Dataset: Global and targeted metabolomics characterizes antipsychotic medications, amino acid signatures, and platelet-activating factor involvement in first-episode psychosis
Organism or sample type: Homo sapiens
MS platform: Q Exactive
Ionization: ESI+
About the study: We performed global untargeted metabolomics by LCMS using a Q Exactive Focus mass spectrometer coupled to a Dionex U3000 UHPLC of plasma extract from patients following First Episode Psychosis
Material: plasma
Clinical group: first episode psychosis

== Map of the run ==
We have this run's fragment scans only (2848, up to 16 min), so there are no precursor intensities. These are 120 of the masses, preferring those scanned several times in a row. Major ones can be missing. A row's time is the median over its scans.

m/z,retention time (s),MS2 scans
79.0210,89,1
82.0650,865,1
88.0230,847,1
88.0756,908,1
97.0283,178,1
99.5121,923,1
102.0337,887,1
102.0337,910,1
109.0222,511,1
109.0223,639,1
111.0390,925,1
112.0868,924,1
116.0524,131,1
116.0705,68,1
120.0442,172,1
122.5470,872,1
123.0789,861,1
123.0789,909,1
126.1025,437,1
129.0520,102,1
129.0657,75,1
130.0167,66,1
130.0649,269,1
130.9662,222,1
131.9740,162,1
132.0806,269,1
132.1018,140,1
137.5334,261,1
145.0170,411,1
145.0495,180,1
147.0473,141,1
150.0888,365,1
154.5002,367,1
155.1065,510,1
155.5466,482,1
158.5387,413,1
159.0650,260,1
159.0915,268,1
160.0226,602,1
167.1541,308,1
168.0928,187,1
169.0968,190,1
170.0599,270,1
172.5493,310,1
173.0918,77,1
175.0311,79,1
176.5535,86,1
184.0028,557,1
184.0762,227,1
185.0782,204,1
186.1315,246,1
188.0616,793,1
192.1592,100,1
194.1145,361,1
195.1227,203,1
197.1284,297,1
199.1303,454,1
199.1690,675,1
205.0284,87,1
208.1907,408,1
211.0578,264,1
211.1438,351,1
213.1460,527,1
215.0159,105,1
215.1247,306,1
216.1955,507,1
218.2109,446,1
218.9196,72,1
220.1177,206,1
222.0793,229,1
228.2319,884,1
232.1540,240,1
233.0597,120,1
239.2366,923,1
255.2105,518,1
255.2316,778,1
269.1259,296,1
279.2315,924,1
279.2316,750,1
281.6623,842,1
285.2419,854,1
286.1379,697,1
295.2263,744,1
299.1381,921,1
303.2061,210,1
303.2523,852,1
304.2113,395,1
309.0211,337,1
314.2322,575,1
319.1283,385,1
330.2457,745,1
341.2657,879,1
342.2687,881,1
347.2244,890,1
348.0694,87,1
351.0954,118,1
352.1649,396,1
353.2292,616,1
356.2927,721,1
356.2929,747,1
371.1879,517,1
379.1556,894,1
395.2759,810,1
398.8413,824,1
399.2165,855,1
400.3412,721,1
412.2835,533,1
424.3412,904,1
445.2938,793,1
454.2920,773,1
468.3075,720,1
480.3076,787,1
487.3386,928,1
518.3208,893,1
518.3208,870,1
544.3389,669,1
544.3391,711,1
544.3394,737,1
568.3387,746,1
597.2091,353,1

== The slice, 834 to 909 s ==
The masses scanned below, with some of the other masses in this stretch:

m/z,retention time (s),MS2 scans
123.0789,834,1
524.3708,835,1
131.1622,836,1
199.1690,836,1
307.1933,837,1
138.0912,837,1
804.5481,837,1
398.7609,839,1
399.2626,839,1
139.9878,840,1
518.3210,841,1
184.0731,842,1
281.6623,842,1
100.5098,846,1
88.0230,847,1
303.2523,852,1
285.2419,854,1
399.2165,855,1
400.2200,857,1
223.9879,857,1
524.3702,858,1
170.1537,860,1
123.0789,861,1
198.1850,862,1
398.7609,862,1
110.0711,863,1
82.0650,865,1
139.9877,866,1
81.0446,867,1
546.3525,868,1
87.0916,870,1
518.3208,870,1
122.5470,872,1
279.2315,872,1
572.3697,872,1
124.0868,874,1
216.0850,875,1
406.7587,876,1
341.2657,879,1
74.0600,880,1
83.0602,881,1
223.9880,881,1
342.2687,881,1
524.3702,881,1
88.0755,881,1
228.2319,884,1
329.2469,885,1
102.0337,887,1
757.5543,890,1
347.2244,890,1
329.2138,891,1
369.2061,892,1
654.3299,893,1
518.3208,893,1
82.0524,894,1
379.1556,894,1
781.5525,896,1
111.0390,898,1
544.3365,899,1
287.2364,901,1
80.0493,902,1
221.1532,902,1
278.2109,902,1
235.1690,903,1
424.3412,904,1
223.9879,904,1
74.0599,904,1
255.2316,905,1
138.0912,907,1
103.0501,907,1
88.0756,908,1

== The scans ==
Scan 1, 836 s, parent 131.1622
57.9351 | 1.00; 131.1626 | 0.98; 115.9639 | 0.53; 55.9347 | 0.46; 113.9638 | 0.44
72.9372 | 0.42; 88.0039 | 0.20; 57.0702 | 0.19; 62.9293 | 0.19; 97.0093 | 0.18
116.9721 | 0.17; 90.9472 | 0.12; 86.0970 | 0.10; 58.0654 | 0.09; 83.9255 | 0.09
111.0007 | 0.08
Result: Likely inorganic or metal-containing ion.

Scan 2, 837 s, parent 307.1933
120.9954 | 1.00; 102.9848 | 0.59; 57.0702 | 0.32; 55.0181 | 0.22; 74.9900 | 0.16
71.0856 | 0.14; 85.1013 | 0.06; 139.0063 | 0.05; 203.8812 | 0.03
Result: C15H31O4S+; most likely C15H30O4S as [M+H]+. No structure assigned.
Possible structures for C15H30O4S [M+H]+ (probability):
0.16 3-dodecylsulfonylpropanoic acid, CCCCCCCCCCCCS(=O)(=O)CCC(=O)O
0.84 other
Peak formulas, by exact mass:
139.0063 C3H7O4S+
120.9954 C3H5O3S+
102.9848 C3H3O2S+
85.1013 C6H13+
74.9900 C2H3OS+
71.0856 C5H11+
57.0702 C4H9+
55.0181 C3H3O+

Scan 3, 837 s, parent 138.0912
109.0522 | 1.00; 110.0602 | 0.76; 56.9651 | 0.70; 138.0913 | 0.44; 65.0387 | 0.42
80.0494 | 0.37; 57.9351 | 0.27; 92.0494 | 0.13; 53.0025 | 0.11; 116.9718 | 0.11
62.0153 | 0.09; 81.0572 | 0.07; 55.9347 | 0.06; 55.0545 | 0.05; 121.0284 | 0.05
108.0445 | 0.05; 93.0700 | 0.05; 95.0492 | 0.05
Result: [M+H]+ of C8H11NO; best candidate, uncertain: p-phenetidine, CCOc1ccc(N)cc1.
Possible structures for C8H11NO [M+H]+ (probability):
0.60 p-phenetidine, CCOc1ccc(N)cc1
0.05 o-phenetidine, CCOc1ccccc1N
0.35 other
Peak formulas, by exact mass:
138.0913 C8H12NO+ (precursor)
110.0602 C6H8NO+ (loss of C2H4)
109.0522 C6H7NO+•
108.0445 C6H6NO+ (loss of C2H6)
95.0492 C6H7O+ (loss of C2H5N)
93.0700 C7H9+ (loss of CH3NO)
92.0494 C6H6N+ (loss of C2H6O)
80.0494 C5H6N+ (loss of C3H6O)
65.0387 C5H5+ (loss of C3H7NO)
55.0545 C4H7+ (loss of C4H5NO)
53.0025 C3HO+ (loss of C5H11N)

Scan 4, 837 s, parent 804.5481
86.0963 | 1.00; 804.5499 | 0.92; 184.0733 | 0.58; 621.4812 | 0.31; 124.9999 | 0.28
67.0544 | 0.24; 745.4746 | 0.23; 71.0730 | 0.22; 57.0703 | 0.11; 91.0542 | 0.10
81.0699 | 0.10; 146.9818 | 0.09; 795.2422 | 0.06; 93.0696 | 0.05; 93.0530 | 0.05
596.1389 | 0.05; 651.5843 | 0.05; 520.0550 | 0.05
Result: Tentatively the lipid PC 36:4 (C44H80NO8P, [M+Na]+). This spectrum alone may not be enough to confirm it.
Peak formulas, by exact mass:
804.5499 C44H80NNaO8P+ (precursor)
651.5843 C41H80O3P+
146.9818 C2H5NaO4P+
93.0696 C7H9+
91.0542 C7H7+
86.0963 C5H12N+
81.0699 C6H9+
67.0544 C5H7+
57.0703 C4H9+

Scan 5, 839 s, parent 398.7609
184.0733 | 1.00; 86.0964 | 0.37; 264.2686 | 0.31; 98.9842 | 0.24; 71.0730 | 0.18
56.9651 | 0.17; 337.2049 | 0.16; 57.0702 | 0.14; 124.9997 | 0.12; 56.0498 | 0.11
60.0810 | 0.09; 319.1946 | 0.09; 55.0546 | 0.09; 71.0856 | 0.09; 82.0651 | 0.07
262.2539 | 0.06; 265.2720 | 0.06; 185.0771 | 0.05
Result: Fragments with one fitting formula: 86.0964 C5H12N+, 82.0651 C5H8N+, 71.0856 C5H11+, 60.0810 C3H10N+, 57.0702 C4H9+, 56.0498 C3H6N+, 55.0546 C4H7+. Formula: undetermined. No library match.

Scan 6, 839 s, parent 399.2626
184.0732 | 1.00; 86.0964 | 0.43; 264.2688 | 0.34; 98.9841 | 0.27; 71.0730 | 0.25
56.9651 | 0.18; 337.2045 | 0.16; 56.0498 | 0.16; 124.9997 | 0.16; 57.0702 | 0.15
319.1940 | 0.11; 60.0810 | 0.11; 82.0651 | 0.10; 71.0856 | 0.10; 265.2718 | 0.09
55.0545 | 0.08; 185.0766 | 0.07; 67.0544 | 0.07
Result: Fragments with one fitting formula: 86.0964 C5H12N+, 82.0651 C5H8N+, 71.0856 C5H11+, 67.0544 C5H7+, 60.0810 C3H10N+, 57.0702 C4H9+, 56.0498 C3H6N+, 55.0545 C4H7+. Formula: undetermined. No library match.

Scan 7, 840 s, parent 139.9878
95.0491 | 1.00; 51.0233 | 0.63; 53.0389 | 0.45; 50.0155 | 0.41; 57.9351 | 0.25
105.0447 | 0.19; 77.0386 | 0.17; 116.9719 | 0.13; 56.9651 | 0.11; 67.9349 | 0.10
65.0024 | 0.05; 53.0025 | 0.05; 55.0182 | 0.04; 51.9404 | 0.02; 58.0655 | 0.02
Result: Formula: undetermined. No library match.

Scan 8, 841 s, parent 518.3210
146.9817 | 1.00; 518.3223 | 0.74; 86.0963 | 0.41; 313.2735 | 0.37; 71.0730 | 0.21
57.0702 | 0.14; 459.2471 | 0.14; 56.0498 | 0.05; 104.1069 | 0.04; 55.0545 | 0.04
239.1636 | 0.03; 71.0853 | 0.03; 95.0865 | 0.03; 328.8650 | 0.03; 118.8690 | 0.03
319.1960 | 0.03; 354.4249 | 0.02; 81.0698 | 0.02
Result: Likely the lipid LPC 16:0 (C24H50NO7P, [M+Na]+).
Peak formulas, by exact mass:
518.3223 C24H50NNaO7P+ (precursor)
459.2471 C21H41NaO7P+ (loss of C3H9N)
313.2735 C19H37O3+
146.9817 C2H5NaO4P+
104.1069 C5H14NO+
86.0963 C5H12N+
57.0702 C4H9+
56.0498 C3H6N+

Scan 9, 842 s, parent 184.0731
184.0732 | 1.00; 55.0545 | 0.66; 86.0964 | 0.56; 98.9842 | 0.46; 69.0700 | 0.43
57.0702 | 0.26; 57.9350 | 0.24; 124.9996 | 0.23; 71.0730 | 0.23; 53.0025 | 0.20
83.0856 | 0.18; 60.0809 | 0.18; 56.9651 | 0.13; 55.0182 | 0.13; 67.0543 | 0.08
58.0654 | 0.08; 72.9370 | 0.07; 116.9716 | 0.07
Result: The ion is C5H15NO4P+.
Possible structures (probability):
0.10 Phosphocholine, C[N+](C)(C)CCOP(=O)([O-])O as [M]+
0.04 trimethyl(1-phosphonooxyethyl)azanium, CC(OP(=O)(O)O)[N+](C)(C)C as [M]+
0.86 other
Peak formulas, by exact mass:
184.0732 C5H15NO4P+ (precursor)
124.9996 C2H6O4P+ (loss of C3H9N)
98.9842 H4O4P+ (loss of C5H11N)
86.0964 C5H12N+ (loss of H3PO4)
69.0700 C5H9+
67.0543 C5H7+
60.0809 C3H10N+
58.0654 C3H8N+
57.0702 C4H9+
55.0545 C4H7+
55.0182 C3H3O+
53.0025 C3HO+

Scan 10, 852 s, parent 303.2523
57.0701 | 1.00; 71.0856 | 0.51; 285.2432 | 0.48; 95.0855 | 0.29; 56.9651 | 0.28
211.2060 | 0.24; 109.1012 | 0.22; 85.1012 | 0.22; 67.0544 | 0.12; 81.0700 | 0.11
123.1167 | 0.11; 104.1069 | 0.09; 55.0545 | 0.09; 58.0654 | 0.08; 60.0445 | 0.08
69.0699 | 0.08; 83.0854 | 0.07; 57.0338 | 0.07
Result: [M+H]+ of MG 14:0, C17H34O4; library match, given at the level the spectrum supports. Class: monoacylglycerol.
Peak formulas, by exact mass:
285.2432 C17H33O3+ (loss of H2O)
211.2060 C14H27O+ (loss of C3H8O3)
123.1167 C9H15+
109.1012 C8H13+
95.0855 C7H11+
85.1012 C6H13+
83.0854 C6H11+
81.0700 C6H9+
71.0856 C5H11+
69.0699 C5H9+
67.0544 C5H7+
57.0701 C4H9+
57.0338 C3H5O+
55.0545 C4H7+

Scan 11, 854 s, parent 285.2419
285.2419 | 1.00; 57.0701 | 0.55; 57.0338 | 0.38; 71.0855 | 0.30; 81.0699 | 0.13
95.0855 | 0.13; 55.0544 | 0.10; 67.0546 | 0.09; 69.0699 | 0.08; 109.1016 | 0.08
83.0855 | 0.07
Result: Appears at about the same time as scan 10, and the two masses fit one molecule, C17H34O4, as [M+H]+ there and [M+H-H2O]+ here. The ion is then C17H33O3+.
Peak formulas, by exact mass:
285.2419 C17H33O3+ (precursor)
109.1016 C8H13+
95.0855 C7H11+
83.0855 C6H11+
81.0699 C6H9+
71.0855 C5H11+
69.0699 C5H9+
67.0546 C5H7+
57.0701 C4H9+
57.0338 C3H5O+
55.0544 C4H7+

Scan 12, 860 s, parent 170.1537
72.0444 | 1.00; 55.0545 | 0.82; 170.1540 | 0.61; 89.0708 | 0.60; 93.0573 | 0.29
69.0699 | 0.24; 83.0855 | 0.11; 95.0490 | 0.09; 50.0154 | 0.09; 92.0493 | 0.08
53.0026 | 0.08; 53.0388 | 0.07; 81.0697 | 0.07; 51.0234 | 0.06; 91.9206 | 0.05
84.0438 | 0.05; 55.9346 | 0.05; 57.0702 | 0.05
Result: The ion is C10H20NO+.
Peak formulas, by exact mass:
170.1540 C10H20NO+ (precursor)
84.0438 C4H6NO+ (loss of C6H14)
83.0855 C6H11+ (loss of C4H9NO)
81.0697 C6H9+ (loss of C4H11NO)
72.0444 C3H6NO+ (loss of C7H14)
69.0699 C5H9+
57.0702 C4H9+
55.0545 C4H7+
53.0388 C4H5+
53.0026 C3HO+
51.0234 C4H3+

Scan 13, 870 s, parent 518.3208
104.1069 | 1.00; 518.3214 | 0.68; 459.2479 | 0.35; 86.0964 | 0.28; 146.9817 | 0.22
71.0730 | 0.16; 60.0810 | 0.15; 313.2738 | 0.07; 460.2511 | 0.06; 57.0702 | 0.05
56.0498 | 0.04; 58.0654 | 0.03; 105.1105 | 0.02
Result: [M+Na]+ of LPC 16:0, C24H50NO7P; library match, given at the level the spectrum supports. Branching and the place of the chain on the backbone are not determined. Compound class: lysophosphatidylcholine.
Peak formulas, by exact mass:
518.3214 C24H50NNaO7P+ (precursor)
459.2479 C21H41NaO7P+ (loss of C3H9N)
313.2738 C19H37O3+
146.9817 C2H5NaO4P+
104.1069 C5H14NO+
86.0964 C5H12N+
60.0810 C3H10N+
57.0702 C4H9+

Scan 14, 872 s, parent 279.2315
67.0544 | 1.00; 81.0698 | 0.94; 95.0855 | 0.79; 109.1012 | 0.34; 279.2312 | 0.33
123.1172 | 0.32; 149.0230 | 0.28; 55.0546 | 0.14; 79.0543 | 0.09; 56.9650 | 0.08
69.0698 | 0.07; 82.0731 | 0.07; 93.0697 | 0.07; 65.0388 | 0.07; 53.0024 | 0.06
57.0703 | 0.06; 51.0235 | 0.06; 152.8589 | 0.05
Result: The ion is C18H31O2+. Class: Fatty Acyls.
Peak formulas, by exact mass:
279.2312 C18H31O2+ (precursor)
123.1172 C9H15+
109.1012 C8H13+
95.0855 C7H11+
93.0697 C7H9+
81.0698 C6H9+
79.0543 C6H7+
69.0698 C5H9+
67.0544 C5H7+
65.0388 C5H5+
57.0703 C4H9+
55.0546 C4H7+
53.0024 C3HO+
51.0235 C4H3+

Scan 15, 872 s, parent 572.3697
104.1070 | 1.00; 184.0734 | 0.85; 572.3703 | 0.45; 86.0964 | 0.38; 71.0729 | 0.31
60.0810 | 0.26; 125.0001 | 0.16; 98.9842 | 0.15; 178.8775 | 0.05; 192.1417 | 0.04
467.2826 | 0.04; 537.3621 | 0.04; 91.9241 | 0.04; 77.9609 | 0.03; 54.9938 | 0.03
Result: lysophosphatidylcholine; LPC 22:4; C30H54NO7P; [M+H]+. The chain is known only by its carbons and double bonds.
Peak formulas, by exact mass:
572.3703 C30H55NO7P+ (precursor)
184.0734 C5H15NO4P+
125.0001 C2H6O4P+
104.1070 C5H14NO+
98.9842 H4O4P+
86.0964 C5H12N+
60.0810 C3H10N+

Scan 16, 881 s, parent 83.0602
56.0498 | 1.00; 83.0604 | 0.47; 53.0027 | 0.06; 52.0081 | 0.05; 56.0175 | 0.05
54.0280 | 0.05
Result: C4H7N2+; most likely C4H6N2 as [M+H]+. No structure assigned. Class: Azoles.
Possible structures for C4H6N2 [M+H]+ (probability):
0.47 Fomepizole, Cc1cn[nH]c1
0.09 1-Methylimidazole, Cn1ccnc1
0.05 4-methylimidazole, Cc1cnc[nH]1
0.39 other
Peak formulas, by exact mass:
83.0604 C4H7N2+ (precursor)
56.0498 C3H6N+ (loss of HCN)

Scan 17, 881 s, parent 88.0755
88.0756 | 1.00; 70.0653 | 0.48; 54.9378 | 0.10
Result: C4H10NO+; most likely C4H9NO as [M+H]+. No structure assigned.
Possible structures for C4H9NO [M+H]+ (probability):
0.25 Morpholine, C1COCCN1
0.08 2-(1-Aziridinyl)ethanol, OCCN1CC1
0.03 3-aminobutan-2-one, CC(=O)C(C)N
0.64 other
Peak formulas, by exact mass:
88.0756 C4H10NO+ (precursor)
70.0653 C4H8N+ (loss of H2O)

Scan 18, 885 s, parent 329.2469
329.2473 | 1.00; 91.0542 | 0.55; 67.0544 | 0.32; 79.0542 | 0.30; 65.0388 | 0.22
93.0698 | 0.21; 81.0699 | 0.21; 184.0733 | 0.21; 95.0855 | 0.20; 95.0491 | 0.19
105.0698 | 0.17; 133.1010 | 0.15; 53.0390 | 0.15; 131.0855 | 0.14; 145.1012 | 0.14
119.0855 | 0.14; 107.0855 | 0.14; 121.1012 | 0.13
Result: C22H32O2, [M+H]+: FA 22:6 or an isomer (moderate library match). Double-bond position and branching are not determined. Class: fatty acid.
Peak formulas, by exact mass:
329.2473 C22H33O2+ (precursor)
145.1012 C11H13+
133.1010 C10H13+
131.0855 C10H11+
121.1012 C9H13+
119.0855 C9H11+
107.0855 C8H11+
105.0698 C8H9+
95.0855 C7H11+
95.0491 C6H7O+
93.0698 C7H9+
91.0542 C7H7+
81.0699 C6H9+
79.0542 C6H7+
67.0544 C5H7+

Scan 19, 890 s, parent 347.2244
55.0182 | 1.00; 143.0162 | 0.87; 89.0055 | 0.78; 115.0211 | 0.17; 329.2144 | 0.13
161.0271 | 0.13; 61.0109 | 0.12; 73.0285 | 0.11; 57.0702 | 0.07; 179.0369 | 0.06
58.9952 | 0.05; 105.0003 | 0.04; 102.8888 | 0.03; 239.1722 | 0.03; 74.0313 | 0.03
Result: [M+H]+ of C18H34O4S; a weak lead is 3-(3-dodecoxy-3-oxopropyl)sulfanylpropanoic acid, CCCCCCCCCCCCOC(=O)CCSCCC(=O)O or something close to it. Class: Carboxylic acids and derivatives.
Peak formulas, by exact mass:
329.2144 C18H33O3S+ (loss of H2O)
179.0369 C6H11O4S+
161.0271 C6H9O3S+
143.0162 C6H7O2S+
115.0211 C5H7OS+
89.0055 C3H5OS+
73.0285 C3H5O2+
61.0109 C2H5S+
58.9952 C2H3S+
57.0702 C4H9+
55.0182 C3H3O+

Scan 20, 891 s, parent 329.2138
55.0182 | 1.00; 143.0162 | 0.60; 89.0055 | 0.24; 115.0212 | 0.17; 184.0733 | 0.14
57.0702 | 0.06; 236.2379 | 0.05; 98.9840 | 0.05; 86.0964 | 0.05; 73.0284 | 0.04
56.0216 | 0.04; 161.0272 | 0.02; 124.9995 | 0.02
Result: Elutes with scan 19, and the two masses fit one molecule, C18H34O4S, as [M+H]+ there and [M+H-H2O]+ here. So this ion is probably C18H33O3S+.
Peak formulas, by exact mass:
143.0162 C6H7O2S+
115.0212 C5H7OS+
89.0055 C3H5OS+
73.0284 C3H5O2+
57.0702 C4H9+
55.0182 C3H3O+

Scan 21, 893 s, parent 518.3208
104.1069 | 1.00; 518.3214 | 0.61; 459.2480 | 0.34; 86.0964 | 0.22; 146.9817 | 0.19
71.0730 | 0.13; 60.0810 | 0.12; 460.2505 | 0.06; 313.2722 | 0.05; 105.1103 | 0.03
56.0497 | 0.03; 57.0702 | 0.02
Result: LPC 16:0, C24H50NO7P, [M+Na]+ (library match). Belongs to lysophosphatidylcholine.
Peak formulas, by exact mass:
518.3214 C24H50NNaO7P+ (precursor)
459.2480 C21H41NaO7P+ (loss of C3H9N)
146.9817 C2H5NaO4P+
104.1069 C5H14NO+
86.0964 C5H12N+
60.0810 C3H10N+
57.0702 C4H9+

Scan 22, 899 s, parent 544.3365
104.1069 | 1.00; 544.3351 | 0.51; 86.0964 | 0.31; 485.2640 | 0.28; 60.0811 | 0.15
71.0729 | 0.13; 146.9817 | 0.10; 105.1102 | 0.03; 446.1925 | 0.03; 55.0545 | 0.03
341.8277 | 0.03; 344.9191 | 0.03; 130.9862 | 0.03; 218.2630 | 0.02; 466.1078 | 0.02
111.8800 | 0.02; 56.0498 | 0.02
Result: C26H52NNaO7P+; most likely C26H52NO7P as [M+Na]+. No structure assigned. Class: Glycerophospholipids.
Peak formulas, by exact mass:
544.3351 C26H52NNaO7P+ (precursor)
485.2640 C23H43NaO7P+ (loss of C3H9N)
146.9817 C2H5NaO4P+
104.1069 C5H14NO+
86.0964 C5H12N+
60.0811 C3H10N+

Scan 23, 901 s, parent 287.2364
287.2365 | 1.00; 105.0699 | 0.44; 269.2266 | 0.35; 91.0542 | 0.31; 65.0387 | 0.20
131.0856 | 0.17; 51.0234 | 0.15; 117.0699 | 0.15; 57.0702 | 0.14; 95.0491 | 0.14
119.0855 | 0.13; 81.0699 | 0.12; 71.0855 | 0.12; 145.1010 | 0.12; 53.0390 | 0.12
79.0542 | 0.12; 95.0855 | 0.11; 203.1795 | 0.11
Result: The ion is C20H31O+.
Peak formulas, by exact mass:
287.2365 C20H31O+ (precursor)
269.2266 C20H29+ (loss of H2O)
203.1795 C15H23+ (loss of C5H8O)
145.1010 C11H13+
131.0856 C10H11+
119.0855 C9H11+
117.0699 C9H9+
105.0699 C8H9+
95.0855 C7H11+
95.0491 C6H7O+
91.0542 C7H7+
81.0699 C6H9+
79.0542 C6H7+
71.0855 C5H11+
65.0387 C5H5+
57.0702 C4H9+
53.0390 C4H5+
51.0234 C4H3+

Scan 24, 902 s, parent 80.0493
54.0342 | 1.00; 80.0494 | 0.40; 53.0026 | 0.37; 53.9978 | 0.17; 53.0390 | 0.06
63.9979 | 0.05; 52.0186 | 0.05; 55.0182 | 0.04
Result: The ion is C5H6N+.
Peak formulas, by exact mass:
80.0494 C5H6N+ (precursor)
54.0342 C3H4N+ (loss of C2H2)
53.0390 C4H5+ (loss of HCN)
52.0186 C3H2N+ (loss of C2H4)

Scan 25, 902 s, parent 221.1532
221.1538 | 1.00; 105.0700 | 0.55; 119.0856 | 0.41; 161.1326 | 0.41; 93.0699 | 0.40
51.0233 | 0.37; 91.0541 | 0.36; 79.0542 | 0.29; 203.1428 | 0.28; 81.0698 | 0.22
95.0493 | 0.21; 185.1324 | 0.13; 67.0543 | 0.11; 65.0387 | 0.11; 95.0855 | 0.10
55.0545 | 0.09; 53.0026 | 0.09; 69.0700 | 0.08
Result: The ion is C14H21O2+.
Peak formulas, by exact mass:
221.1538 C14H21O2+ (precursor)
203.1428 C14H19O+ (loss of H2O)
185.1324 C14H17+ (loss of 2 H2O)
161.1326 C12H17+ (loss of C2H4O2)
119.0856 C9H11+
105.0700 C8H9+
95.0855 C7H11+
95.0493 C6H7O+
93.0699 C7H9+
91.0541 C7H7+
81.0698 C6H9+
79.0542 C6H7+
69.0700 C5H9+
67.0543 C5H7+
65.0387 C5H5+
55.0545 C4H7+
53.0026 C3HO+
51.0233 C4H3+

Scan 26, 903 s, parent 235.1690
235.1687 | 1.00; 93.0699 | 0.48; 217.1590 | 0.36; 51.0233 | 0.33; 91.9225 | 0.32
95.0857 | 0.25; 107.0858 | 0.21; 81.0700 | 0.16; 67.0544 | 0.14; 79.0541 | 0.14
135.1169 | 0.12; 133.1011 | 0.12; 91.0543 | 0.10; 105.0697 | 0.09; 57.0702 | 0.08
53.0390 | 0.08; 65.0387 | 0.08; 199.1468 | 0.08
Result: The ion is C15H23O2+.
Peak formulas, by exact mass:
235.1687 C15H23O2+ (precursor)
217.1590 C15H21O+ (loss of H2O)
135.1169 C10H15+
133.1011 C10H13+
107.0858 C8H11+
105.0697 C8H9+
95.0857 C7H11+
93.0699 C7H9+
91.0543 C7H7+
81.0700 C6H9+
79.0541 C6H7+
67.0544 C5H7+
65.0387 C5H5+
57.0702 C4H9+
53.0390 C4H5+
51.0233 C4H3+

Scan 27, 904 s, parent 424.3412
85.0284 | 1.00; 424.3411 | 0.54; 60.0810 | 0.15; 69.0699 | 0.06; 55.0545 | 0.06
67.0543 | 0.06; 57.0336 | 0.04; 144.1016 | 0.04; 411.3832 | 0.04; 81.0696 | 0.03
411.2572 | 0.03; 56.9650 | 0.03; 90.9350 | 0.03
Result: The ion is C25H46NO4+. Class: Fatty Acyls.
Peak formulas, by exact mass:
424.3411 C25H46NO4+ (precursor)
85.0284 C4H5O2+
69.0699 C5H9+
67.0543 C5H7+
60.0810 C3H10N+
55.0545 C4H7+

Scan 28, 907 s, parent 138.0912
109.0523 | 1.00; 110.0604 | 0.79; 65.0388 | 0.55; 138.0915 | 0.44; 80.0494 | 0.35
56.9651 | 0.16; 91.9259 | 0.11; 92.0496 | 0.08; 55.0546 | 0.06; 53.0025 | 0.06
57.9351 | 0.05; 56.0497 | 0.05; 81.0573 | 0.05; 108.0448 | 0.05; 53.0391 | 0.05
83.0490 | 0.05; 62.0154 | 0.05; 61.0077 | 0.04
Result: C8H12NO+; most likely C8H11NO as [M+H]+. No structure assigned. Class: Phenol ethers.
Possible structures for C8H11NO [M+H]+ (probability):
0.50 o-phenetidine, CCOc1ccccc1N
0.11 p-phenetidine, CCOc1ccc(N)cc1
0.39 other
Peak formulas, by exact mass:
138.0915 C8H12NO+ (precursor)
110.0604 C6H8NO+ (loss of C2H4)
109.0523 C6H7NO+•
108.0448 C6H6NO+ (loss of C2H6)
92.0496 C6H6N+ (loss of C2H6O)
83.0490 C5H7O+ (loss of C3H5N)
80.0494 C5H6N+ (loss of C3H6O)
65.0388 C5H5+ (loss of C3H7NO)
56.0497 C3H6N+ (loss of C5H6O)
55.0546 C4H7+ (loss of C4H5NO)
53.0391 C4H5+ (loss of C4H7NO)
53.0025 C3HO+ (loss of C5H11N)

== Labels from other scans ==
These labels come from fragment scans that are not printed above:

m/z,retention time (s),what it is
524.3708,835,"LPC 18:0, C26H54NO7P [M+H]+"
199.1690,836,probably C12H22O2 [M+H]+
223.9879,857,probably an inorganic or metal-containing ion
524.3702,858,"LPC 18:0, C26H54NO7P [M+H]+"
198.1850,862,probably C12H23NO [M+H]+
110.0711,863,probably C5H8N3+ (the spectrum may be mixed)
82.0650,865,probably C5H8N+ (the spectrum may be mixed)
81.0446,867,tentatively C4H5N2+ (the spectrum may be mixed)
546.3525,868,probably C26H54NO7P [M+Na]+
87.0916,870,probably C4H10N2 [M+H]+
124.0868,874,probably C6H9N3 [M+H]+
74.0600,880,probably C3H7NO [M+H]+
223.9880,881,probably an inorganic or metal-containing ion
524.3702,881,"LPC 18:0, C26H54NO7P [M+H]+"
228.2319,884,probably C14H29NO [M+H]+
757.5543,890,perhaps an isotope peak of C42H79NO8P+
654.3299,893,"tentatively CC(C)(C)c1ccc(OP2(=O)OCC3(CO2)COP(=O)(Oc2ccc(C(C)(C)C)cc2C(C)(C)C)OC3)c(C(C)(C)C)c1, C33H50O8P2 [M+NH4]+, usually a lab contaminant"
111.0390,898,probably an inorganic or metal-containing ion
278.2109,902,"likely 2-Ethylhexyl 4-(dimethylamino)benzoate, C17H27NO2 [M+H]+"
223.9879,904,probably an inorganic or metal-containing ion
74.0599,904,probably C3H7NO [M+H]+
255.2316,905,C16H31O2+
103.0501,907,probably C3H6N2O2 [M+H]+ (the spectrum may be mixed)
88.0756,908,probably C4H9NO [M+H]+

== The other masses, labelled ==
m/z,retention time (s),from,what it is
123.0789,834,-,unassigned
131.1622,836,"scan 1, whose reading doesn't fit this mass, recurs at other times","unassigned (perhaps background, or a peak's tail)"
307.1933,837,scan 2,probably C15H30O4S [M+H]+
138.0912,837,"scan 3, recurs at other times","tentatively p-phenetidine, C8H11NO [M+H]+ (perhaps background, or a peak's tail)"
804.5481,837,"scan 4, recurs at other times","tentatively PC 36:4, C44H80NO8P [M+Na]+ (perhaps background, or a peak's tail)"
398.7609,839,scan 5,unassigned
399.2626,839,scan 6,unassigned
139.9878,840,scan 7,unassigned
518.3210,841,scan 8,"likely LPC 16:0, C24H50NO7P [M+Na]+"
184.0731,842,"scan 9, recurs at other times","C5H15NO4P+ (perhaps background, or a peak's tail)"
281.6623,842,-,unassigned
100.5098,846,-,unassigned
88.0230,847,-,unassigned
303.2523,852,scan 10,"putatively MG 14:0, C17H34O4 [M+H]+"
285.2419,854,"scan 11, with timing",probably [M+H-H2O]+ of the molecule that gives 303.2523 (putatively MG 14:0)
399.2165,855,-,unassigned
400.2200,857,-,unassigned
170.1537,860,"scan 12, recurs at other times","C10H20NO+ (perhaps background, or a peak's tail)"
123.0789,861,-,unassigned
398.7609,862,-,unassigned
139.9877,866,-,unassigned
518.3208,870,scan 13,"putatively LPC 16:0, C24H50NO7P [M+Na]+"
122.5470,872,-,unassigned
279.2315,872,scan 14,C18H31O2+
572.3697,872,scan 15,"LPC 22:4, C30H54NO7P [M+H]+"
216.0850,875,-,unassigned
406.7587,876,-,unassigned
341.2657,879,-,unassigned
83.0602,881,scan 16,probably C4H6N2 [M+H]+
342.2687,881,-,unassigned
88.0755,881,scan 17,probably C4H9NO [M+H]+
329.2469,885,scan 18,"tentatively FA 22:6 or an isomer, C22H32O2 [M+H]+"
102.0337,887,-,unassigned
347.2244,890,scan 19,"tentatively 3-(3-dodecoxy-3-oxopropyl)sulfanylpropanoic acid or an isomer, C18H34O4S [M+H]+, usually a lab contaminant"
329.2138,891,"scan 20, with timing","probably [M+H-H2O]+ of the molecule that gives 347.2244 (C18H34O4S), usually a lab contaminant"
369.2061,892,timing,"probably [M+Na]+ of the molecule that gives 347.2244 (C18H34O4S), usually a lab contaminant"
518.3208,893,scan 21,"putatively LPC 16:0, C24H50NO7P [M+Na]+"
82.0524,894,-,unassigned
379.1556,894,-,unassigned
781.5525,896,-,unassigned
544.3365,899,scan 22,probably C26H52NO7P [M+Na]+
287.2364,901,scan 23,C20H31O+
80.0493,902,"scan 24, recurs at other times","C5H6N+ (perhaps background, or a peak's tail)"
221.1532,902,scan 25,C14H21O2+
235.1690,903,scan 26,C15H23O2+
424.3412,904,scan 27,C25H46NO4+
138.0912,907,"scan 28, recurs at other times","probably C8H11NO [M+H]+ (perhaps background, or a peak's tail)"

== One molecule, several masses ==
- At 852 s, 2 masses probably come from one molecule, putatively MG 14:0 (C17H34O4): 303.2523 [M+H]+ and 285.2419 [M+H-H2O]+.
- At 890 s, 3 masses probably come from one molecule, tentatively 3-(3-dodecoxy-3-oxopropyl)sulfanylpropanoic acid or an isomer (C18H34O4S), usually a lab contaminant: 347.2244 [M+H]+, 369.2061 [M+Na]+ and 329.2138 [M+H-H2O]+.